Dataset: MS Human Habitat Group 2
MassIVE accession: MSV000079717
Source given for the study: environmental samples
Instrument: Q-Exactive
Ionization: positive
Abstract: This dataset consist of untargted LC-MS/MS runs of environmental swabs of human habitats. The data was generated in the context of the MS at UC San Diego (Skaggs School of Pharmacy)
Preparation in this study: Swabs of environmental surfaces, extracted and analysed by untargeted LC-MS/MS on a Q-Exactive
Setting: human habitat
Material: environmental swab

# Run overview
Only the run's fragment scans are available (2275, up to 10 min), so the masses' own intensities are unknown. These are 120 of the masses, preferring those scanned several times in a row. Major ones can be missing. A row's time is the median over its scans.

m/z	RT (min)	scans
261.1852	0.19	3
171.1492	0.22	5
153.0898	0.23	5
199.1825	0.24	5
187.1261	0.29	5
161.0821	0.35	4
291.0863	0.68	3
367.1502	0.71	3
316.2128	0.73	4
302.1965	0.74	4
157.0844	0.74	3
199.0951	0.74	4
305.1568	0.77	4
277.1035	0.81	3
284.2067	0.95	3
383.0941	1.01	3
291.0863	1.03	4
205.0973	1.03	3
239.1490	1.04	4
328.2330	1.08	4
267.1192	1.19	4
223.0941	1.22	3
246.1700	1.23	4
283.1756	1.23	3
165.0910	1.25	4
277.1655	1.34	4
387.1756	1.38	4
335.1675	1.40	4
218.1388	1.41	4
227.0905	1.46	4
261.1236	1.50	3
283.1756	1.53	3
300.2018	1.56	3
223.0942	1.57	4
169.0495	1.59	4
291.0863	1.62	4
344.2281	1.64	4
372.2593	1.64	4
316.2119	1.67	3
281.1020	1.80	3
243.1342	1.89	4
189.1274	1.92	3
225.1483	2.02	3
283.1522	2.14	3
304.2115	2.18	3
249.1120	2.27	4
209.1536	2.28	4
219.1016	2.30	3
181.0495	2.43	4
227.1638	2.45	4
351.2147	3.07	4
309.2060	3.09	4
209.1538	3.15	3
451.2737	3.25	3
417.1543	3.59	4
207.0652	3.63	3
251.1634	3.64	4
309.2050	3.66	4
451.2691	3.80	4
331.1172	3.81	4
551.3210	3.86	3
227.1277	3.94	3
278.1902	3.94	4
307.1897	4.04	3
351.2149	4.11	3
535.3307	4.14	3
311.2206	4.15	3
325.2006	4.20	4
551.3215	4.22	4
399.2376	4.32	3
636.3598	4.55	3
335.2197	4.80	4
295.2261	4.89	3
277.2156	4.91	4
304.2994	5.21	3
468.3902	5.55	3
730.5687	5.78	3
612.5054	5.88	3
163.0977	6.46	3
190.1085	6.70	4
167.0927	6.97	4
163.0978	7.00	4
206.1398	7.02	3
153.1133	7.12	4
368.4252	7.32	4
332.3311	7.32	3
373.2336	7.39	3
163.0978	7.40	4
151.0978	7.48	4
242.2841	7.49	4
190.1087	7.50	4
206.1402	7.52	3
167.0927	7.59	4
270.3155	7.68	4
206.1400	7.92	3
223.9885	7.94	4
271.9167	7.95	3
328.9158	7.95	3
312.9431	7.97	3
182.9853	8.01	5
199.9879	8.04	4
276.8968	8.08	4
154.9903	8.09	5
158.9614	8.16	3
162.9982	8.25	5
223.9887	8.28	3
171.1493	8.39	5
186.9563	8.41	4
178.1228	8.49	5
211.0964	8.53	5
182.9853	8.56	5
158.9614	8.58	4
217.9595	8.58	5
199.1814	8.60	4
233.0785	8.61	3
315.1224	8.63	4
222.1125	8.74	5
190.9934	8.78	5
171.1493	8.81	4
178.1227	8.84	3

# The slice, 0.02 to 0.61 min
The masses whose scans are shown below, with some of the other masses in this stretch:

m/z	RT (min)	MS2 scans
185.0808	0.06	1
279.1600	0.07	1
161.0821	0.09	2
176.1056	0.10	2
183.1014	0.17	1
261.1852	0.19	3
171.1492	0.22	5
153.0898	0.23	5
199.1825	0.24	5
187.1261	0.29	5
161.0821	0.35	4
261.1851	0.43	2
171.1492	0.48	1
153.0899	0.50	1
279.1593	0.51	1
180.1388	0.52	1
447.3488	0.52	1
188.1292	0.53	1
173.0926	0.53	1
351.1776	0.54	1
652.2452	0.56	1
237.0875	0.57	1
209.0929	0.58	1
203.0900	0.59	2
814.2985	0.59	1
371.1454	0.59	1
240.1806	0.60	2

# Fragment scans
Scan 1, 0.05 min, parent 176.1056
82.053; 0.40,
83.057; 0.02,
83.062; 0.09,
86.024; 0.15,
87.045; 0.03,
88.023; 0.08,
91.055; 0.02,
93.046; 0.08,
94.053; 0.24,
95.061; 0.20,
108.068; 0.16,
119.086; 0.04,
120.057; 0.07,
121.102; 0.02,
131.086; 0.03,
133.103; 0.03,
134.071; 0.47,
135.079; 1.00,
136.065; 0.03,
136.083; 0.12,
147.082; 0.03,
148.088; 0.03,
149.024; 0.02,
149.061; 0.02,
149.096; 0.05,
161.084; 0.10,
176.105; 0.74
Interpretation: Best ion formula, uncertain: C9H15NNaO+. This ion alone may not settle the call.

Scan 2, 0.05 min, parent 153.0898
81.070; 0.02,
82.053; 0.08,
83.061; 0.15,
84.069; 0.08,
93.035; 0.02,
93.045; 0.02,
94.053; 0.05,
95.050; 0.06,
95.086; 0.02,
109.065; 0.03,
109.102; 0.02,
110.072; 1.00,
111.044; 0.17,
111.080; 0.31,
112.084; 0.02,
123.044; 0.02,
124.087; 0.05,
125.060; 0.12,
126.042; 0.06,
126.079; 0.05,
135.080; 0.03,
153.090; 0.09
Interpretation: C9H13O2+; most likely C9H12O2 as [M+H]+. No structure assigned.

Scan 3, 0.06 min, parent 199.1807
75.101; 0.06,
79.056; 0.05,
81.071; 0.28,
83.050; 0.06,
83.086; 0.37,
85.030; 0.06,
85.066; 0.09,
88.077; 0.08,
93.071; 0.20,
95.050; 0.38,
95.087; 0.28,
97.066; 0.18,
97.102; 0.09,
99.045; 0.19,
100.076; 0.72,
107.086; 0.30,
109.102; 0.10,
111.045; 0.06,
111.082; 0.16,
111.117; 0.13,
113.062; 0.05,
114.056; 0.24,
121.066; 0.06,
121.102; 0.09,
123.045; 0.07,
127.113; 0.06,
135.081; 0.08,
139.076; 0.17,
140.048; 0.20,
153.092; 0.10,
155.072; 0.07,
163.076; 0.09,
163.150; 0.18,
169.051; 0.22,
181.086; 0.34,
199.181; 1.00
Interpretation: Composition C11H23N2O+; not identified further. This ion alone may not settle the call.

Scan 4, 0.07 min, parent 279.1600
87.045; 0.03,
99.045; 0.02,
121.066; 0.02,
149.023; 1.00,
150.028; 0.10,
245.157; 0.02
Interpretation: [M+H]+ of C16H22O4; a weak lead is Dibutyl phthalate, CCCCOC(=O)c1ccccc1C(=O)OCCCC or something close to it. This scan alone may not settle the call. (p = 0.56).
Fragment ions: 149.023 = C8H5O3+

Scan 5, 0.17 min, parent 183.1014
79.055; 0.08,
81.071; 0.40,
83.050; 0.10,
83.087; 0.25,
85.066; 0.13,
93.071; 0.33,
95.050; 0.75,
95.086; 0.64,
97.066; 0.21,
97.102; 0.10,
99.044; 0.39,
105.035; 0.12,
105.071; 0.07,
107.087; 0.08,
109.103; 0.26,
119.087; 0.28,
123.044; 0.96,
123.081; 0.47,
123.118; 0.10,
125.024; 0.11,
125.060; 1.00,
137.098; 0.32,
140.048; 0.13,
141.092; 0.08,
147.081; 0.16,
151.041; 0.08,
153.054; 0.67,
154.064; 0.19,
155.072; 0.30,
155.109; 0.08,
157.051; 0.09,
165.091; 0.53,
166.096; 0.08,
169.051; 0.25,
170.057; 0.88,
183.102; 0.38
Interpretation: C10H15O3+; most likely C10H14O3 as [M+H]+. No structure assigned. (p = 0.85).
Fragment ions: 81.071 = C6H9+; 85.066 = C5H9O+ (loss of C5H6O2); 95.050 = C6H7O+ (loss of C4H8O2); 95.086 = C7H11+ (loss of C3H4O3); 99.044 = C5H7O2+ (loss of C5H8O); 105.071 = C8H9+ (loss of C2H6O3); 123.044 = C7H7O2+ (loss of C3H8O); 125.024 = C6H5O3+ (loss of C4H10); 125.060 = C7H9O2+ (loss of C3H6O); 141.092 = C8H13O2+ (loss of C2H2O); 147.081 = C10H11O+ (loss of 2 H2O); 153.054 = C8H9O3+ (loss of C2H6); 165.091 = C10H13O2+ (loss of H2O); 183.102 = C10H15O3+ precursor

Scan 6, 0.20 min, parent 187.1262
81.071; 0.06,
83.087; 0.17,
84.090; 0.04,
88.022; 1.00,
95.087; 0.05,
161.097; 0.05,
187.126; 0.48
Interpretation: [M+H]+ of C9H18N2S; best candidate, uncertain: 3-cyclohexyl-1,1-dimethylthiourea, CN(C)C(=S)NC1CCCCC1. (p = 0.65).
Fragment ions: 81.071 = C6H9+; 88.022 = C3H6NS+ (loss of C6H13N); 95.087 = C7H11+ (loss of C2H8N2S); 187.126 = C9H19N2S+ precursor
Candidates for C9H18N2S [M+H]+, with the chance of each: 0.65 3-cyclohexyl-1,1-dimethylthiourea, CN(C)C(=S)NC1CCCCC1; 0.35 other

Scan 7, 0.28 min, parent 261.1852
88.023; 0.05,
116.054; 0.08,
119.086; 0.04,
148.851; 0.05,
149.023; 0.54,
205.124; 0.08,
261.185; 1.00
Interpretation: Precursor loses C4H8 to 205.124. Fragments with one fitting formula: 119.086 C9H11+. No confident formula. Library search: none.

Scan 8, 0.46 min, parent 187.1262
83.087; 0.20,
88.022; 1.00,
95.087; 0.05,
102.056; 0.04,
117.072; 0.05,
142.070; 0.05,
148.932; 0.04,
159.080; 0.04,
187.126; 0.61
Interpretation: Likely 3-cyclohexyl-1,1-dimethylthiourea, CN(C)C(=S)NC1CCCCC1 (C9H18N2S, [M+H]+). This scan alone may not settle the call. (p = 0.71).
Fragment ions: 88.022 = C3H6NS+ (loss of C6H13N); 187.126 = C9H19N2S+ precursor
Candidates for C9H18N2S [M+H]+, with the chance of each: 0.71 3-cyclohexyl-1,1-dimethylthiourea, CN(C)C(=S)NC1CCCCC1; 0.29 other

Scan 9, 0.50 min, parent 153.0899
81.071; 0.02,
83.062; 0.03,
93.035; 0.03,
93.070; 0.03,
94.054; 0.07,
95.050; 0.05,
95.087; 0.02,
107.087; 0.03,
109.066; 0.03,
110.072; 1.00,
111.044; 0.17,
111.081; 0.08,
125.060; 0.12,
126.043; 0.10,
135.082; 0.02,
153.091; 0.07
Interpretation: C9H13O2+; most likely C9H12O2 as [M+H]+. No structure assigned.

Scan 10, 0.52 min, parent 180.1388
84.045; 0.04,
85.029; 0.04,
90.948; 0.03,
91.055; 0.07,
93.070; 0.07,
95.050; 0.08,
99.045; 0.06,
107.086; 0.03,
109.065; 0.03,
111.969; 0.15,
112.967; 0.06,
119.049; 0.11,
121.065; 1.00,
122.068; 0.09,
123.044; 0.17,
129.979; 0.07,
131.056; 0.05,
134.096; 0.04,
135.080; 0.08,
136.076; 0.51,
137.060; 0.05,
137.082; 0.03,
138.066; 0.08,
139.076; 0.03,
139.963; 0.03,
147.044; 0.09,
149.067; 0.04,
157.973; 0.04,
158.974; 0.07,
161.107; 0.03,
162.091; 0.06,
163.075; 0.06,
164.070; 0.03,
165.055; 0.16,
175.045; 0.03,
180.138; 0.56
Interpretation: Composition C11H18NO+; not identified further. (p = 0.95).
Fragment ions: 91.055 = C7H7+ (loss of C4H11NO); 93.070 = C7H9+ (loss of C4H9NO); 95.050 = C6H7O+ (loss of C5H11N); 121.065 = C8H9O+ (loss of C3H9N); 134.096 = C9H12N+ (loss of C2H6O); 135.080 = C9H11O+ (loss of C2H7N); 136.076 = C8H10NO+ (loss of C3H8); 180.138 = C11H18NO+ precursor

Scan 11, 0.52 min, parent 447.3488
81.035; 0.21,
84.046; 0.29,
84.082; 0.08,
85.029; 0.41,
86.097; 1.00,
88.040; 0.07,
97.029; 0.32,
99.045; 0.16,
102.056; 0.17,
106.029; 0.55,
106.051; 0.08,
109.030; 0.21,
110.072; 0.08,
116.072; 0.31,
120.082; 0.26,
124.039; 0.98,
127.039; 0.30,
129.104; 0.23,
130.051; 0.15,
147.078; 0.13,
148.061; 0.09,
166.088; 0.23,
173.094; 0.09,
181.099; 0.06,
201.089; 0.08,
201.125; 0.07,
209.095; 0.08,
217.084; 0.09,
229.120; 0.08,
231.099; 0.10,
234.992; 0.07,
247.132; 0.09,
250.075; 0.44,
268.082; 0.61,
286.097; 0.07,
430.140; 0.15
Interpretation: Fragments with one fitting formula: 127.039 C6H7O3+, 124.039 C6H6NO2+, 97.029 C5H5O2+, 86.097 C5H12N+, 85.029 C4H5O2+. Possible markers: 86.097 (leucine or isoleucine immonium). No confident formula. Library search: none.

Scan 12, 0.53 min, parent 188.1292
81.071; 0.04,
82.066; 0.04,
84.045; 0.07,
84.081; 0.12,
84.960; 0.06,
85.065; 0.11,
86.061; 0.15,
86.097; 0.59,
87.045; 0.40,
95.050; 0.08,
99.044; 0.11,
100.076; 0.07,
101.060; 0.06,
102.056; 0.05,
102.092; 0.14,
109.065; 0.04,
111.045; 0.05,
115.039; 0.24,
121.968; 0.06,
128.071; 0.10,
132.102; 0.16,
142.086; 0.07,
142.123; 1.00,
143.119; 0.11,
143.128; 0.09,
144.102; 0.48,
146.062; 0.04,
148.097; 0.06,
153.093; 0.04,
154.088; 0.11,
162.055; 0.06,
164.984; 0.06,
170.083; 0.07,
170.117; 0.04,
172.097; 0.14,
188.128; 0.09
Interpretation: C9H18NO3+; most likely C9H17NO3 as [M+H]+. No structure assigned. (p = 0.81).
Fragment ions: 82.066 = C5H8N+; 84.045 = C4H6NO+; 84.081 = C5H10N+; 85.065 = C5H9O+; 86.061 = C4H8NO+; 86.097 = C5H12N+; 87.045 = C4H7O2+; 95.050 = C6H7O+; 99.044 = C5H7O2+ (loss of C4H11NO); 100.076 = C5H10NO+ (loss of C4H8O2); 101.060 = C5H9O2+ (loss of C4H9NO); 102.056 = C4H8NO2+ (loss of C5H10O); 102.092 = C5H12NO+ (loss of C4H6O2); 109.065 = C7H9O+; 111.045 = C6H7O2+; 115.039 = C5H7O3+ (loss of C4H11N); 128.071 = C6H10NO2+ (loss of C3H8O); 132.102 = C6H14NO2+ (loss of C3H4O); 142.086 = C7H12NO2+ (loss of C2H6O); 142.123 = C8H16NO+ (loss of CH2O2); 144.102 = C7H14NO2+ (loss of C2H4O); 148.097 = C6H14NO3+ (loss of C3H4); 172.097 = C8H14NO3+ (loss of CH4); 188.128 = C9H18NO3+ precursor

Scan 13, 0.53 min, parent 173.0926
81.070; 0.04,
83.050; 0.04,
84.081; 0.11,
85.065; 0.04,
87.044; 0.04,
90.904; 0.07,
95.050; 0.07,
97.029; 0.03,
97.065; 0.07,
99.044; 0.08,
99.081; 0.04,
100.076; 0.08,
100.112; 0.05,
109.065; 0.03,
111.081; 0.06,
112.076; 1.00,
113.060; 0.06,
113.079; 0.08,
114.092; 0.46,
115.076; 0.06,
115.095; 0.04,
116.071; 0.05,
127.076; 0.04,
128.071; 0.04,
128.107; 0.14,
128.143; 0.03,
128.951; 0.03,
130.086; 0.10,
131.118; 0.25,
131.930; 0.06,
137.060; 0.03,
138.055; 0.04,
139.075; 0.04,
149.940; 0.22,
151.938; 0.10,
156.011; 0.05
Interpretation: C7H13N2O3+; most likely C7H12N2O3 as [M+H]+. No structure assigned. (p = 0.83).
Fragment ions: 81.070 = C6H9+ (loss of CH4N2O3); 83.050 = C5H7O+ (loss of C2H6N2O2); 84.081 = C5H10N+ (loss of C2H3NO3); 85.065 = C5H9O+ (loss of C2H4N2O2); 87.044 = C4H7O2+ (loss of C3H6N2O); 95.050 = C6H7O+ (loss of CH6N2O2); 97.065 = C6H9O+ (loss of CH4N2O2); 99.044 = C5H7O2+ (loss of C2H6N2O); 100.076 = C5H10NO+ (loss of C2H3NO2); 112.076 = C6H10NO+ (loss of CH3NO2); 113.060 = C6H9O2+ (loss of CH4N2O); 114.092 = C6H12NO+ (loss of CHNO2); 115.076 = C6H11O2+ (loss of CH2N2O); 116.071 = C5H10NO2+ (loss of C2H3NO); 130.086 = C6H12NO2+ (loss of HNCO); 138.055 = C7H8NO2+ (loss of H2O + NH3)

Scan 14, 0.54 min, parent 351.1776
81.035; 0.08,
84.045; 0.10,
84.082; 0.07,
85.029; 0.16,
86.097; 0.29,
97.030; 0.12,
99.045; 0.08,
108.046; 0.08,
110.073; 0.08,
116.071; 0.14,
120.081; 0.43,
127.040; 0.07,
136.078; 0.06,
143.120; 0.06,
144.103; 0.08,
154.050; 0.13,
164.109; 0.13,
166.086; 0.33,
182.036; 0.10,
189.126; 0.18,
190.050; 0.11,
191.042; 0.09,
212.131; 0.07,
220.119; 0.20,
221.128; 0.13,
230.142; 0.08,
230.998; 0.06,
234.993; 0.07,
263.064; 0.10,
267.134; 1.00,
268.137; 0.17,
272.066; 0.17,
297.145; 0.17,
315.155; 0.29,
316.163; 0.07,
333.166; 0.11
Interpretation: C14H27N2O8+; most likely C14H26N2O8 as [M+H]+. No structure assigned. This scan alone may not settle the call. (p = 0.76).
Fragment ions: 84.045 = C4H6NO+; 85.029 = C4H5O2+; 86.097 = C5H12N+; 116.071 = C5H10NO2+; 120.081 = C8H10N+; 154.050 = C7H8NO3+; 166.086 = C9H12NO2+; 190.050 = C10H8NO3+; 221.128 = C12H17N2O2+; 267.134 = C13H19N2O4+; 297.145 = C14H21N2O5+ (loss of 3 H2O); 315.155 = C14H23N2O6+ (loss of 2 H2O); 333.166 = C14H25N2O7+ (loss of H2O)

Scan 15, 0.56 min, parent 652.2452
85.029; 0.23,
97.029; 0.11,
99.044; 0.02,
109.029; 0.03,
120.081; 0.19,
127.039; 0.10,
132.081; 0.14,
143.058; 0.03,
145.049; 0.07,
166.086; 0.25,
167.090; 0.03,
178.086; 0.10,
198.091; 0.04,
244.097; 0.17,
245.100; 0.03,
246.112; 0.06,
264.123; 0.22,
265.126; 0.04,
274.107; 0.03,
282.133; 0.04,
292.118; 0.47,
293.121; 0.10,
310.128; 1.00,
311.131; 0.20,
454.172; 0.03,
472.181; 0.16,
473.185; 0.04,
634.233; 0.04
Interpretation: Composition C27H42NO17+; not identified further. (p = 1.00).
Fragment ions: 85.029 = C4H5O2+; 97.029 = C5H5O2+; 120.081 = C8H10N+; 127.039 = C6H7O3+; 132.081 = C9H10N+; 145.049 = C6H9O4+; 166.086 = C9H12NO2+; 178.086 = C10H12NO2+; 244.097 = C14H14NO3+; 246.112 = C14H16NO3+; 264.123 = C14H18NO4+; 282.133 = C14H20NO5+; 292.118 = C15H18NO5+; 310.128 = C15H20NO6+; 472.181 = C21H30NO11+; 634.233 = C27H40NO16+ (loss of H2O)

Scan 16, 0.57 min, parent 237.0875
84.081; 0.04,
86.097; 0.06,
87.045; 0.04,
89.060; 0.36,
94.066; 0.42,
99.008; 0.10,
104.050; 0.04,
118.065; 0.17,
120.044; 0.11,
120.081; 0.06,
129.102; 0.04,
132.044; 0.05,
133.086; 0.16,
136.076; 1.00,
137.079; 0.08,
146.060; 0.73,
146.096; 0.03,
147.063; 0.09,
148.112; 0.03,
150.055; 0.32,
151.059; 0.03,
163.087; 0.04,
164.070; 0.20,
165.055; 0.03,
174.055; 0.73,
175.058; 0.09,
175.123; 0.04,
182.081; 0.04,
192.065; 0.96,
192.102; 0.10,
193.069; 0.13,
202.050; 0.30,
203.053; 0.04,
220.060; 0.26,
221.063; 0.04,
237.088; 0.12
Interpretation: Level 3: C11H12N2O4 | [M+H]+ | Formylkynurenine or isomer | NC(CC(=O)c1ccccc1NC=O)C(=O)O.
Fragment ions: 84.081 = C5H10N+; 94.066 = C6H8N+; 99.008 = C4H3O3+; 104.050 = C7H6N+; 118.065 = C8H8N+; 120.044 = C7H6NO+; 132.044 = C8H6NO+; 136.076 = C8H10NO+; 146.060 = C9H8NO+ (loss of C2H5NO3); 150.055 = C8H8NO2+ (loss of C3H5NO2); 163.087 = C9H11N2O+ (loss of C2H2O3); 164.070 = C9H10NO2+ (loss of C2H3NO2); 174.055 = C10H8NO2+ (loss of CH5NO2); 192.065 = C10H10NO3+ (loss of CH3NO); 202.050 = C11H8NO3+ (loss of H2O + NH3); 220.060 = C11H10NO4+ (loss of NH3); 237.088 = C11H13N2O4+ precursor

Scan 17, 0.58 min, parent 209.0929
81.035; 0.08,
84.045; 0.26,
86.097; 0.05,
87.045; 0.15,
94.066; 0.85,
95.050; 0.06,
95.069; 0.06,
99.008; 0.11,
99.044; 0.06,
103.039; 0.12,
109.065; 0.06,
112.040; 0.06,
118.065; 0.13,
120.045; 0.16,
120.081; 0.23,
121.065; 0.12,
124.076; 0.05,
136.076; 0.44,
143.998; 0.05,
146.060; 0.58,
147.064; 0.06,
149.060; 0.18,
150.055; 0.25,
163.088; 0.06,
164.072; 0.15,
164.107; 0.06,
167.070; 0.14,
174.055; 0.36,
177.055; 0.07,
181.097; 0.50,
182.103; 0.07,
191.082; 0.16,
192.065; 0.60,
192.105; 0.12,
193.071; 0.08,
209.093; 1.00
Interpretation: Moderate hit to Kynurenine, Nc1ccccc1C(=O)CC(N)C(=O)O; C10H12N2O3 as [M+H]+. The formula is firmer than the structure.
Fragment ions: 94.066 = C6H8N+; 99.008 = C4H3O3+; 118.065 = C8H8N+ (loss of C2H5NO3); 120.045 = C7H6NO+ (loss of C3H7NO2); 136.076 = C8H10NO+ (loss of C2H3NO2); 146.060 = C9H8NO+ (loss of CH5NO2); 150.055 = C8H8NO2+ (loss of C2H5NO); 174.055 = C10H8NO2+ (loss of H2O + NH3); 192.065 = C10H10NO3+ (loss of NH3); 209.093 = C10H13N2O3+ precursor

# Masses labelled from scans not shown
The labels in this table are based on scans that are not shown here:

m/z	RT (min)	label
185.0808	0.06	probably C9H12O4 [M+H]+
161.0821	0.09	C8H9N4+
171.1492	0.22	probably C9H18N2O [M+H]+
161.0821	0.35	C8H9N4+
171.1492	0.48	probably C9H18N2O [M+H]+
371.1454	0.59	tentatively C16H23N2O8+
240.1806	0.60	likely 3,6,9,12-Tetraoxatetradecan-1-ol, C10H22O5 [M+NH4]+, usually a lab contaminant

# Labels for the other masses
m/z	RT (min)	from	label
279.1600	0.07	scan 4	tentatively Dibutyl phthalate or an isomer, C16H22O4 [M+H]+, usually a lab contaminant
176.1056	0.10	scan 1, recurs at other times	tentatively C9H15NNaO+ (perhaps background, or a peak's tail)
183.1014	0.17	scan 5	probably C10H14O3 [M+H]+
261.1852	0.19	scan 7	no label
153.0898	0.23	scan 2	probably C9H12O2 [M+H]+
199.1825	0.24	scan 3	probably C11H23N2O+
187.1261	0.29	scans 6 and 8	likely 3-cyclohexyl-1,1-dimethylthiourea, C9H18N2S [M+H]+
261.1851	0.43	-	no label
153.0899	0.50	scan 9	probably C9H12O2 [M+H]+
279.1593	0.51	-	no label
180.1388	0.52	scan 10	C11H18NO+
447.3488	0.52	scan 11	no label
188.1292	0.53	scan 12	probably C9H17NO3 [M+H]+
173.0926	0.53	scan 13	probably C7H12N2O3 [M+H]+
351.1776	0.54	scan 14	probably C14H26N2O8 [M+H]+
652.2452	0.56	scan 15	C27H42NO17+
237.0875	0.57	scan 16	tentatively Formylkynurenine or an isomer, C11H12N2O4 [M+H]+
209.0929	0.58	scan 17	tentatively Kynurenine or an isomer, C10H12N2O3 [M+H]+
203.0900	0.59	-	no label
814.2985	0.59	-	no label